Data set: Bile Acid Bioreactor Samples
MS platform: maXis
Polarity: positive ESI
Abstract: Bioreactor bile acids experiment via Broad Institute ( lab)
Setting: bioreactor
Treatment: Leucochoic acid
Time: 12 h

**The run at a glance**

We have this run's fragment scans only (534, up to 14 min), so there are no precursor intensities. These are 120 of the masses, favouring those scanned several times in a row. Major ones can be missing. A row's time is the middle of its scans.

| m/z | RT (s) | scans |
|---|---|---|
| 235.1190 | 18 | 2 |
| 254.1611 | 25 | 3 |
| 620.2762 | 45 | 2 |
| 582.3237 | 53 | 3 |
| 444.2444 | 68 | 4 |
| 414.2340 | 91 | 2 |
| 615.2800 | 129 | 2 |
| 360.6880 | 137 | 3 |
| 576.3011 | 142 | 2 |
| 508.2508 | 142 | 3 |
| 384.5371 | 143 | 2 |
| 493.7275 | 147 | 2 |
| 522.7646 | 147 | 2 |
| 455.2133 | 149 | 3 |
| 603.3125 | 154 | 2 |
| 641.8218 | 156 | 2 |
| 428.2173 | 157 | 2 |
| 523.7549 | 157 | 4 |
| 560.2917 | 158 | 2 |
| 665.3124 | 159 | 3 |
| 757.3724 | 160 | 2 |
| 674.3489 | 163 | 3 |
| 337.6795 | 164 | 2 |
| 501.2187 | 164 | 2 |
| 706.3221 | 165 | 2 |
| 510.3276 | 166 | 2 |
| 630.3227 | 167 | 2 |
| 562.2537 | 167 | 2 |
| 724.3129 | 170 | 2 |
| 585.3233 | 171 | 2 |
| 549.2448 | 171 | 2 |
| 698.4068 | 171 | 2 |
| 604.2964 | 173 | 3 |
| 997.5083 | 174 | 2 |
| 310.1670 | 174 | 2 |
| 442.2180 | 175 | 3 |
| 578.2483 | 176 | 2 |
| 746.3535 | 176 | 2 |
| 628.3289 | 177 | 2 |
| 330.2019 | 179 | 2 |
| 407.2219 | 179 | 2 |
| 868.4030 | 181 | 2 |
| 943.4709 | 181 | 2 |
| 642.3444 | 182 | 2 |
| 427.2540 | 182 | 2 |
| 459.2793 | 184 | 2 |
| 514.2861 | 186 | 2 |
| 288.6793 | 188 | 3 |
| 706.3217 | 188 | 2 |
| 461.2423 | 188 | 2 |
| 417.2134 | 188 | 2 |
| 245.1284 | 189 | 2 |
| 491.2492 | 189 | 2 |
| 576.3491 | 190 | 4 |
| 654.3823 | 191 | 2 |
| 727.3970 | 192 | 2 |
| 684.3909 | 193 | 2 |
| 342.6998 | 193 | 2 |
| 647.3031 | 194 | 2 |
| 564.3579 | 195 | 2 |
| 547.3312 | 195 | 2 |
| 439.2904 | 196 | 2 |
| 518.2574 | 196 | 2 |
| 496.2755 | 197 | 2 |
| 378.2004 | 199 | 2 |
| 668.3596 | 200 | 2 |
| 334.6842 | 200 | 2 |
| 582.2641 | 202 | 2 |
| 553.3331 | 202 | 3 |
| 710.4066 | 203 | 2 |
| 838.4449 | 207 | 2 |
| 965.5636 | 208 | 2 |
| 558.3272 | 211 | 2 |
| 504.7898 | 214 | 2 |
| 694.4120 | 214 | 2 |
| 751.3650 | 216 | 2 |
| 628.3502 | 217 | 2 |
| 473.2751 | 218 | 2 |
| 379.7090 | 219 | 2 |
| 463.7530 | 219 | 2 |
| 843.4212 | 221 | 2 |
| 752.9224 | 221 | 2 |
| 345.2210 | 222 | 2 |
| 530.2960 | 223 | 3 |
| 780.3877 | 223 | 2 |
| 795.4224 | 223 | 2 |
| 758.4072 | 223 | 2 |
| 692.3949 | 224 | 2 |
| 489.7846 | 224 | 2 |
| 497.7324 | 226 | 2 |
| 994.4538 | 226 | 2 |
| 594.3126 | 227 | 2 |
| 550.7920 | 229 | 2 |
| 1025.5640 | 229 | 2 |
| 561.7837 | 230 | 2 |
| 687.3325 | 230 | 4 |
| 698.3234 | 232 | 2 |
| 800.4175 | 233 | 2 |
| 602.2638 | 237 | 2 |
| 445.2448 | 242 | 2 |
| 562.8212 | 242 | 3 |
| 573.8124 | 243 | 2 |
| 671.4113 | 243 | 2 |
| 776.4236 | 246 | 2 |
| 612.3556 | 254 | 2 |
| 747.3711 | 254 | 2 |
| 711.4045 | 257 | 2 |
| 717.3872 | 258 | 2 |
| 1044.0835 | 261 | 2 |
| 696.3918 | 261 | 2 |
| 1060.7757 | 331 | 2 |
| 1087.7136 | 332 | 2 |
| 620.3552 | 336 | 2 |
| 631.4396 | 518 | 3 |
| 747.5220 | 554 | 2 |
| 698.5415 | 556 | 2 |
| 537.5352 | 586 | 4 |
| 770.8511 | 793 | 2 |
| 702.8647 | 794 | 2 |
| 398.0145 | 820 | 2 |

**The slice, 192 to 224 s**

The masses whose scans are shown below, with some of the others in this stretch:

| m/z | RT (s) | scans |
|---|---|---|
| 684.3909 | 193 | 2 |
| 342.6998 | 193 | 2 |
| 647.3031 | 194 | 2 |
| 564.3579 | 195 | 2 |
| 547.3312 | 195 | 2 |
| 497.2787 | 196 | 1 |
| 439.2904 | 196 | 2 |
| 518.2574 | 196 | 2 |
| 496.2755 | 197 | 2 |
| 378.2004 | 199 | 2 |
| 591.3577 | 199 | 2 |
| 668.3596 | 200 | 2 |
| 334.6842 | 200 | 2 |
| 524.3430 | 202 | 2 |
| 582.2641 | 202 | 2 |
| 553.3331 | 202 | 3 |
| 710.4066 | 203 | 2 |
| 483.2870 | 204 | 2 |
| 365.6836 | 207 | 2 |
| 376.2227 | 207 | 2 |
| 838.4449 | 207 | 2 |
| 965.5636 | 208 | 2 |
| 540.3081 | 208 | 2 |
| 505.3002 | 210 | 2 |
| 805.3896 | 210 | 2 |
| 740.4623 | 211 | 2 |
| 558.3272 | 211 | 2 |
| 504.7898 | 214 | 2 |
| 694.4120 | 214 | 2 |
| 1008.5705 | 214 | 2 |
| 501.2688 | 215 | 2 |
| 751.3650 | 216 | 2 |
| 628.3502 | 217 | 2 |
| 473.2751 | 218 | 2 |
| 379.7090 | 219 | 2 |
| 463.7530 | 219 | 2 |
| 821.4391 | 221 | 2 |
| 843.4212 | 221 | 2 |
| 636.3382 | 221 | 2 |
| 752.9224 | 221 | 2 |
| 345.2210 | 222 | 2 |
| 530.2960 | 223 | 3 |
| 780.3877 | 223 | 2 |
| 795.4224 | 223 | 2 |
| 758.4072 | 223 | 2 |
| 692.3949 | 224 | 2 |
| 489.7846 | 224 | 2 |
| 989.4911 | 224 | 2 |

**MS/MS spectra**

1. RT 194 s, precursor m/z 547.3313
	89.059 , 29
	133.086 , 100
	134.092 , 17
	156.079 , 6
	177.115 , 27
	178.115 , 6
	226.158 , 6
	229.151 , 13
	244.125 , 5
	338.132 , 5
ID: Fragment formulas: 133.086 C6H13O3+, 89.059 C4H9O2+. Likely dodecaethylene glycol, OCCOCCOCCOCCOCCOCCOCCOCCOCCOCCOCCOCCO (C24H50O13, [M+H]+).
Structure candidates for C24H50O13 [M+H]+, most likely first: dodecaethylene glycol, OCCOCCOCCOCCOCCOCCOCCOCCOCCOCCOCCOCCO 0.82; OCCOCCOCCOCCOCCOCCCCOCCOCCOCCOCCOCCOO 0.06; other 0.12

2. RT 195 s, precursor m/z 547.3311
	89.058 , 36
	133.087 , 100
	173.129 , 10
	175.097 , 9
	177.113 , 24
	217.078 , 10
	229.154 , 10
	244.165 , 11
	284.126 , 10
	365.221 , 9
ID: Likely dodecaethylene glycol, OCCOCCOCCOCCOCCOCCOCCOCCOCCOCCOCCOCCO (C24H50O13, [M+H]+).
Structure candidates for C24H50O13 [M+H]+, most likely first: dodecaethylene glycol, OCCOCCOCCOCCOCCOCCOCCOCCOCCOCCOCCOCCO 0.82; OCCOCCOCCOCCOCCOCCCCOCCOCCOCCOCCOCCOO 0.07; COC(COCCOCCOCCOCCOCCOCCOCCOCCOCCOCCO)OC 0.03; other 0.08

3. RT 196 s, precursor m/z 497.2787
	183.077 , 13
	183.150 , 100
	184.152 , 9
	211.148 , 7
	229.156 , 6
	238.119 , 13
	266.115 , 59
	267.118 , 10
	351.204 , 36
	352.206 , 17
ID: Ion C23H38N5O7+, likely [M+H]+ of C23H37N5O7; structure open. What was isolated is the M+1 isotope of that ion.

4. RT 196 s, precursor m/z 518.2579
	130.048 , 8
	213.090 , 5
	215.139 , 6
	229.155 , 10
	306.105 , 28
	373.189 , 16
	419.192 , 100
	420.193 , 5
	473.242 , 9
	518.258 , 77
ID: Ion C23H37N5NaO7+, likely [M+Na]+ of C23H37N5O7; structure open.
Structure candidates for C23H37N5O7 [M+Na]+, most likely first: CC(C)CC(NC(=O)C1CCCN1C(=O)CNC(=O)C1CCC(=O)N1)C(=O)NC(C(=O)O)C(C)C (in silico) 0.06; CCC(C)C(NC(=O)C1CCCN1C(=O)CNC(=O)C1CCC(=O)N1)C(=O)NC(C(=O)O)C(C)C (in silico) 0.06; other 0.88

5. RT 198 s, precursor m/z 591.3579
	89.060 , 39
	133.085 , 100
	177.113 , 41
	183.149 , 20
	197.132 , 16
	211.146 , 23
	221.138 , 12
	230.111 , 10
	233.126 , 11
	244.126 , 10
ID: Likely HO-PEG13-OH, OCCOCCOCCOCCOCCOCCOCCOCCOCCOCCOCCOCCOCCO (C26H54O14, [M+H]+).
Structure candidates for C26H54O14 [M+H]+, most likely first: HO-PEG13-OH, OCCOCCOCCOCCOCCOCCOCCOCCOCCOCCOCCOCCOCCO 0.85; other 0.15

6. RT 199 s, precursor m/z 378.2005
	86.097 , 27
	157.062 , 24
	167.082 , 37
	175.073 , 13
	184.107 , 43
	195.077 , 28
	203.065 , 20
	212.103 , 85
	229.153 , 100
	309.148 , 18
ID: Probably not a sample metabolite as such: magnesium adduct ion, MgC18H30N2O5+.

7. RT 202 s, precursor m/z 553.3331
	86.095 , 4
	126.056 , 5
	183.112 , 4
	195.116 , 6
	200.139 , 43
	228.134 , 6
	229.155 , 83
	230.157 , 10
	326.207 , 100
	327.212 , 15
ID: Ion C26H45N6O7+, likely [M+H]+ of C26H44N6O7; structure open. Class: Polypeptides.
Structure candidates for C26H44N6O7 [M+H]+, most likely first: CCC(C)C(NC(=O)C(N)CC(N)=O)C(=O)N1CCCC1C(=O)N1CCCC1C(=O)NC(CC(C)C)C(=O)O 0.47; other 0.53

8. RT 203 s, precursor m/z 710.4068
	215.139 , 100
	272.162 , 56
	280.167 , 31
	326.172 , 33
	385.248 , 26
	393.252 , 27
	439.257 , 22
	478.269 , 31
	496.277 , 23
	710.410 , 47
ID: Tentatively CC(C)CC(NC(=O)C(NC(=O)C1CCCN1C(=O)C(N)CCC(=O)O)C(C)C)C(=O)NCC(=O)N1CCCC1C(=O)NC(C(=O)O)C(C)C or a related isomer (C33H55N7O10, [M+H]+).

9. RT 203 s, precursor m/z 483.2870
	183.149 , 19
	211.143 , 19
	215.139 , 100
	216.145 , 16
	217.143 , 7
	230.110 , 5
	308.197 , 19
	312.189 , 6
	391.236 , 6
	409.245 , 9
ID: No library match. Tentative formulas, best first: C28H39N2O5+ 0.13.

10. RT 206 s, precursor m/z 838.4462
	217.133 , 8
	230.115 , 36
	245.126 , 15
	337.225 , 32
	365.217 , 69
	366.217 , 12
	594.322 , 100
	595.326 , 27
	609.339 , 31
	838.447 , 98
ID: Tentatively CCC(C)C(NC(=O)C1CCCN1C(=O)CNC(=O)C1CCCN1C(=O)C(Cc1ccccc1)NC(=O)C1CCCN1)C(=O)N1CCCC1C(=O)NC(CC(N)=O)C(=O)O or a related isomer (C41H59N9O10, [M+H]+).

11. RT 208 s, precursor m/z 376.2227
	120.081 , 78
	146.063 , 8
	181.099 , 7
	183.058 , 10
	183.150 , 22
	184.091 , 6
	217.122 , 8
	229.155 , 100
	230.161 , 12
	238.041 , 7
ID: Assigned product ions: 229.155 C11H21N2O3+, 217.122 C14H17O2+, 183.150 C10H19N2O+, 120.081 C8H10N+. Tentative composition C20H30N3O4+.

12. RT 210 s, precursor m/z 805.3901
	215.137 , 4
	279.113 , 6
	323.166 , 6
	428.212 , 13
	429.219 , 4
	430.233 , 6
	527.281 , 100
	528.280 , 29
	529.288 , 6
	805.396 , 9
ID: Ion C37H57N8O10S+, likely [M+H]+ of C37H56N8O10S; structure open.
Structure candidates for C37H56N8O10S [M+H]+, most likely first: CSCCC(N)C(=O)NC(Cc1ccccc1)C(=O)N1CCCC1C(=O)N1CCCC1C(=O)NC(CCC(N)=O)C(=O)NC(CO)C(=O)NC(C(=O)O)C(C)C (in silico) 0.21; other 0.79

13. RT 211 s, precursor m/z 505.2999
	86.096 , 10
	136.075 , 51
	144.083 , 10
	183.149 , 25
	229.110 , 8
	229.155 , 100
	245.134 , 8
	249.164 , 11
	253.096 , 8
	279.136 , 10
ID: Tentatively CCC(C)C(NC(=O)C1CCCN1C(=O)C(NC(=O)C(N)Cc1ccc(O)cc1)C(C)CC)C(=O)O or a related isomer (C26H40N4O6, [M+H]+). A better scan would help confirm this.
Structure candidates for C26H40N4O6 [M+H]+, most likely first: CCC(C)C(NC(=O)C1CCCN1C(=O)C(NC(=O)C(N)Cc1ccc(O)cc1)C(C)CC)C(=O)O 0.34; CCC(C)C(NC(=O)C1CCCN1C(=O)C(CC(C)C)NC(=O)C(N)Cc1ccc(O)cc1)C(=O)O (in silico) 0.03; other 0.63

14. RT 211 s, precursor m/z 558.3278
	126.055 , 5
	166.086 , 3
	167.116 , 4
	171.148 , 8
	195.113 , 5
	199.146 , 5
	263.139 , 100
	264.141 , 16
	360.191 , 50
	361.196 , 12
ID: Likely CC(C)C(N)C(=O)NC(C(=O)N1CCCC1C(=O)N1CCCC1C(=O)NC(Cc1ccccc1)C(=O)O)C(C)C or a close isomer (C29H43N5O6, [M+H]+).

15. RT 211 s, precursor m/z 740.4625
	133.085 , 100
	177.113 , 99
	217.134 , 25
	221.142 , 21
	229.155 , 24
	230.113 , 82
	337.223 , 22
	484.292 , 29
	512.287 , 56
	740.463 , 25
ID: Peaks explained: 337.223 C16H33O7+, 177.113 C8H17O4+, 133.085 C6H13O3+. Tentative composition C32H70NO17+.

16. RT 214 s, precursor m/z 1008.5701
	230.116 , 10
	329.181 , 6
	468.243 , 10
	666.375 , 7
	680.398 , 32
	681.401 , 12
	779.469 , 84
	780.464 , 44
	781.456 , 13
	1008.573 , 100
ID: Tentatively CCC(C)C(NC(=O)C(CCC(=O)O)NC(=O)C(CC(C)C)NC(=O)C(CCC(N)=O)NC(=O)C1CCCN1C(=O)C(N)C(C)C)C(=O)NC(C(=O)N1CCCC1C(=O)NC(CC(N)=O)C(=O)O)C(C)C or a related isomer (C46H77N11O14, [M+H]+).

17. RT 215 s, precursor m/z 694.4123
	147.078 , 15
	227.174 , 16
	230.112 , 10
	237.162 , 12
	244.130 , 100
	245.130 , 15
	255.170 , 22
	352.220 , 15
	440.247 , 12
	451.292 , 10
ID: Ion C33H56N7O9+, likely [M+H]+ of C33H55N7O9; structure open. A better scan would help confirm this.

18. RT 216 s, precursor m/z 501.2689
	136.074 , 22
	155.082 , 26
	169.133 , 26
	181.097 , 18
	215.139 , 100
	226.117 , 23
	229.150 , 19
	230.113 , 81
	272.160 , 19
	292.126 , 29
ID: Tentative composition C21H37N6O8+. The call may need more than this one scan.

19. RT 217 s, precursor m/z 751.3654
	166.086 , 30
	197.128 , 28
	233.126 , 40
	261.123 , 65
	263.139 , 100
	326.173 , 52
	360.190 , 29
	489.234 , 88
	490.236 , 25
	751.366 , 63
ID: Likely CC(C)C(NC(=O)C1CCCN1C(=O)C(N)Cc1ccc(O)cc1)C(=O)NC(CCC(=O)O)C(=O)N1CCCC1C(=O)NC(Cc1ccccc1)C(=O)O or a close isomer (C38H50N6O10, [M+H]+). Class: Carboxylic acids and derivatives.

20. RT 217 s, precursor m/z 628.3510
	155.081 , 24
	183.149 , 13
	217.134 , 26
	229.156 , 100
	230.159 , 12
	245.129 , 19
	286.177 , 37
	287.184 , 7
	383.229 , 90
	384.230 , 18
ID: Tentative composition C32H47N6O7+. What was isolated is the M+1 isotope of that ion.

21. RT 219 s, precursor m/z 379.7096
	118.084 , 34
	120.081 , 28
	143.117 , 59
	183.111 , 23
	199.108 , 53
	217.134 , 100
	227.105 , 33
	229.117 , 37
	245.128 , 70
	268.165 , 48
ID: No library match. No formula scored well.

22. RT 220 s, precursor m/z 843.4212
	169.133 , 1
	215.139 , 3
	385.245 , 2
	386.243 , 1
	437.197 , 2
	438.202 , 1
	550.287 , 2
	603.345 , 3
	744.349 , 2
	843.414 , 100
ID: Ion C38H60N8NaO12+, likely [M+Na]+ of C38H60N8O12; structure open. This ion alone may not settle the call.

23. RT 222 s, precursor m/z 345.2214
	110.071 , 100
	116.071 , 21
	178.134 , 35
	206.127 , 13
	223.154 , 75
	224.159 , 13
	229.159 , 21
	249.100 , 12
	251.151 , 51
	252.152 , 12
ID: Probably not a sample metabolite as such: magnesium adduct ion, MgC13H34N2O5Na+.

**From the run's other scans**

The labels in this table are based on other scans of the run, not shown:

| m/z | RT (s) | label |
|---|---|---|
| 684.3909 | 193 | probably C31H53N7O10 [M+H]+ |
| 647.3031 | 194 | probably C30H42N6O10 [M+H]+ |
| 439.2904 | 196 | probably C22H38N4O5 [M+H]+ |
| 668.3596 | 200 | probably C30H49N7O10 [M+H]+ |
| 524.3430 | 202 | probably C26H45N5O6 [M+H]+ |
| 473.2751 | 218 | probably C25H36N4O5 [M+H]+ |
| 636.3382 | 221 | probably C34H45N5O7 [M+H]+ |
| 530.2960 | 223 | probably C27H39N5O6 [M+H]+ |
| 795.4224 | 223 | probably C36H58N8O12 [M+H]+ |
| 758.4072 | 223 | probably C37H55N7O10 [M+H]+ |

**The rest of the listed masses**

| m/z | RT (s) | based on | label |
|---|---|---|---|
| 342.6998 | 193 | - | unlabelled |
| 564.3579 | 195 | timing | probably [M+NH4]+ of the molecule that gives 547.3312 (likely dodecaethylene glycol), usually a lab contaminant |
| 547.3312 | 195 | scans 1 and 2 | likely dodecaethylene glycol, C24H50O13 [M+H]+, usually a lab contaminant |
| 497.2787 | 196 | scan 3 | perhaps an isotope peak of C23H38N5O7+ |
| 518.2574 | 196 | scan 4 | probably C23H37N5O7 [M+Na]+ |
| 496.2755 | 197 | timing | probably [M+H]+ of the molecule that gives 518.2574 (C23H37N5O7) |
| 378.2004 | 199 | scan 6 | probably a magnesium adduct ion |
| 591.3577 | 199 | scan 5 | likely HO-PEG13-OH, C26H54O14 [M+H]+, usually a lab contaminant |
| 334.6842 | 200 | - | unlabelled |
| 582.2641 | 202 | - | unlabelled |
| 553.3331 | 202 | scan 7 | probably C26H44N6O7 [M+H]+ |
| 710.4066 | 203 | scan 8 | tentatively CC(C)CC(NC(=O)C(NC(=O)C1CCCN1C(=O)C(N)CCC(=O)O)C(C)C)C(=O)NCC(=O)N1CCCC1C(=O)NC(C(=O)O)C(C)C or an isomer, C33H55N7O10 [M+H]+ |
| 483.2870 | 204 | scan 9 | unlabelled |
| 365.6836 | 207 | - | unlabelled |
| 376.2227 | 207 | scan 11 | tentatively C20H30N3O4+ |
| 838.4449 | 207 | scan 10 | tentatively CCC(C)C(NC(=O)C1CCCN1C(=O)CNC(=O)C1CCCN1C(=O)C(Cc1ccccc1)NC(=O)C1CCCN1)C(=O)N1CCCC1C(=O)NC(CC(N)=O)C(=O)O or an isomer, C41H59N9O10 [M+H]+ |
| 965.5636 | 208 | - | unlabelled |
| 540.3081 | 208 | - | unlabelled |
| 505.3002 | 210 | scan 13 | tentatively CCC(C)C(NC(=O)C1CCCN1C(=O)C(NC(=O)C(N)Cc1ccc(O)cc1)C(C)CC)C(=O)O or an isomer, C26H40N4O6 [M+H]+ |
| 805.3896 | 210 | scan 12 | probably C37H56N8O10S [M+H]+ |
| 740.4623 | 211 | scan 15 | tentatively C32H70NO17+ |
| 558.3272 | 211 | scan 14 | likely CC(C)C(N)C(=O)NC(C(=O)N1CCCC1C(=O)N1CCCC1C(=O)NC(Cc1ccccc1)C(=O)O)C(C)C or an isomer, C29H43N5O6 [M+H]+ |
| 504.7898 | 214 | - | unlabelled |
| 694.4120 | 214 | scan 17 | probably C33H55N7O9 [M+H]+ |
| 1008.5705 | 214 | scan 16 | tentatively CCC(C)C(NC(=O)C(CCC(=O)O)NC(=O)C(CC(C)C)NC(=O)C(CCC(N)=O)NC(=O)C1CCCN1C(=O)C(N)C(C)C)C(=O)NC(C(=O)N1CCCC1C(=O)NC(CC(N)=O)C(=O)O)C(C)C or an isomer, C46H77N11O14 [M+H]+ |
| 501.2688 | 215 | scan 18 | tentatively C21H37N6O8+ |
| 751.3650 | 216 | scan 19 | likely CC(C)C(NC(=O)C1CCCN1C(=O)C(N)Cc1ccc(O)cc1)C(=O)NC(CCC(=O)O)C(=O)N1CCCC1C(=O)NC(Cc1ccccc1)C(=O)O or an isomer, C38H50N6O10 [M+H]+ |
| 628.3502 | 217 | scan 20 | perhaps an isotope peak of C32H47N6O7+ |
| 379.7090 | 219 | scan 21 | unlabelled |
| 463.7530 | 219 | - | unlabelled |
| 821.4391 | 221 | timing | probably [M+H]+ of the molecule that gives 843.4212 (C38H60N8O12) |
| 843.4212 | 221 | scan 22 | probably C38H60N8O12 [M+Na]+ |
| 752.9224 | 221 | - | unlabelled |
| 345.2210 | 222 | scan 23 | probably a magnesium adduct ion |
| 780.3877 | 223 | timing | probably [M+Na]+ of the molecule that gives 758.4072 (C37H55N7O10) |
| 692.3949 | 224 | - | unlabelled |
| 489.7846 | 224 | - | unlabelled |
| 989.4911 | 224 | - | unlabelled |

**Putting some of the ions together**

- At 195 s, 2 masses probably come from one molecule, likely dodecaethylene glycol (C24H50O13), usually a lab contaminant: 547.3312 [M+H]+ and 564.3579 [M+NH4]+.
- At 196 s, 2 masses probably come from one molecule, C23H37N5O7: 518.2574 [M+Na]+ and 496.2755 [M+H]+.
- At 221 s, 2 masses probably come from one molecule, C38H60N8O12: 843.4212 [M+Na]+ and 821.4391 [M+H]+.
- At 223 s, 2 masses probably come from one molecule, C37H55N7O10: 758.4072 [M+H]+ and 780.3877 [M+Na]+.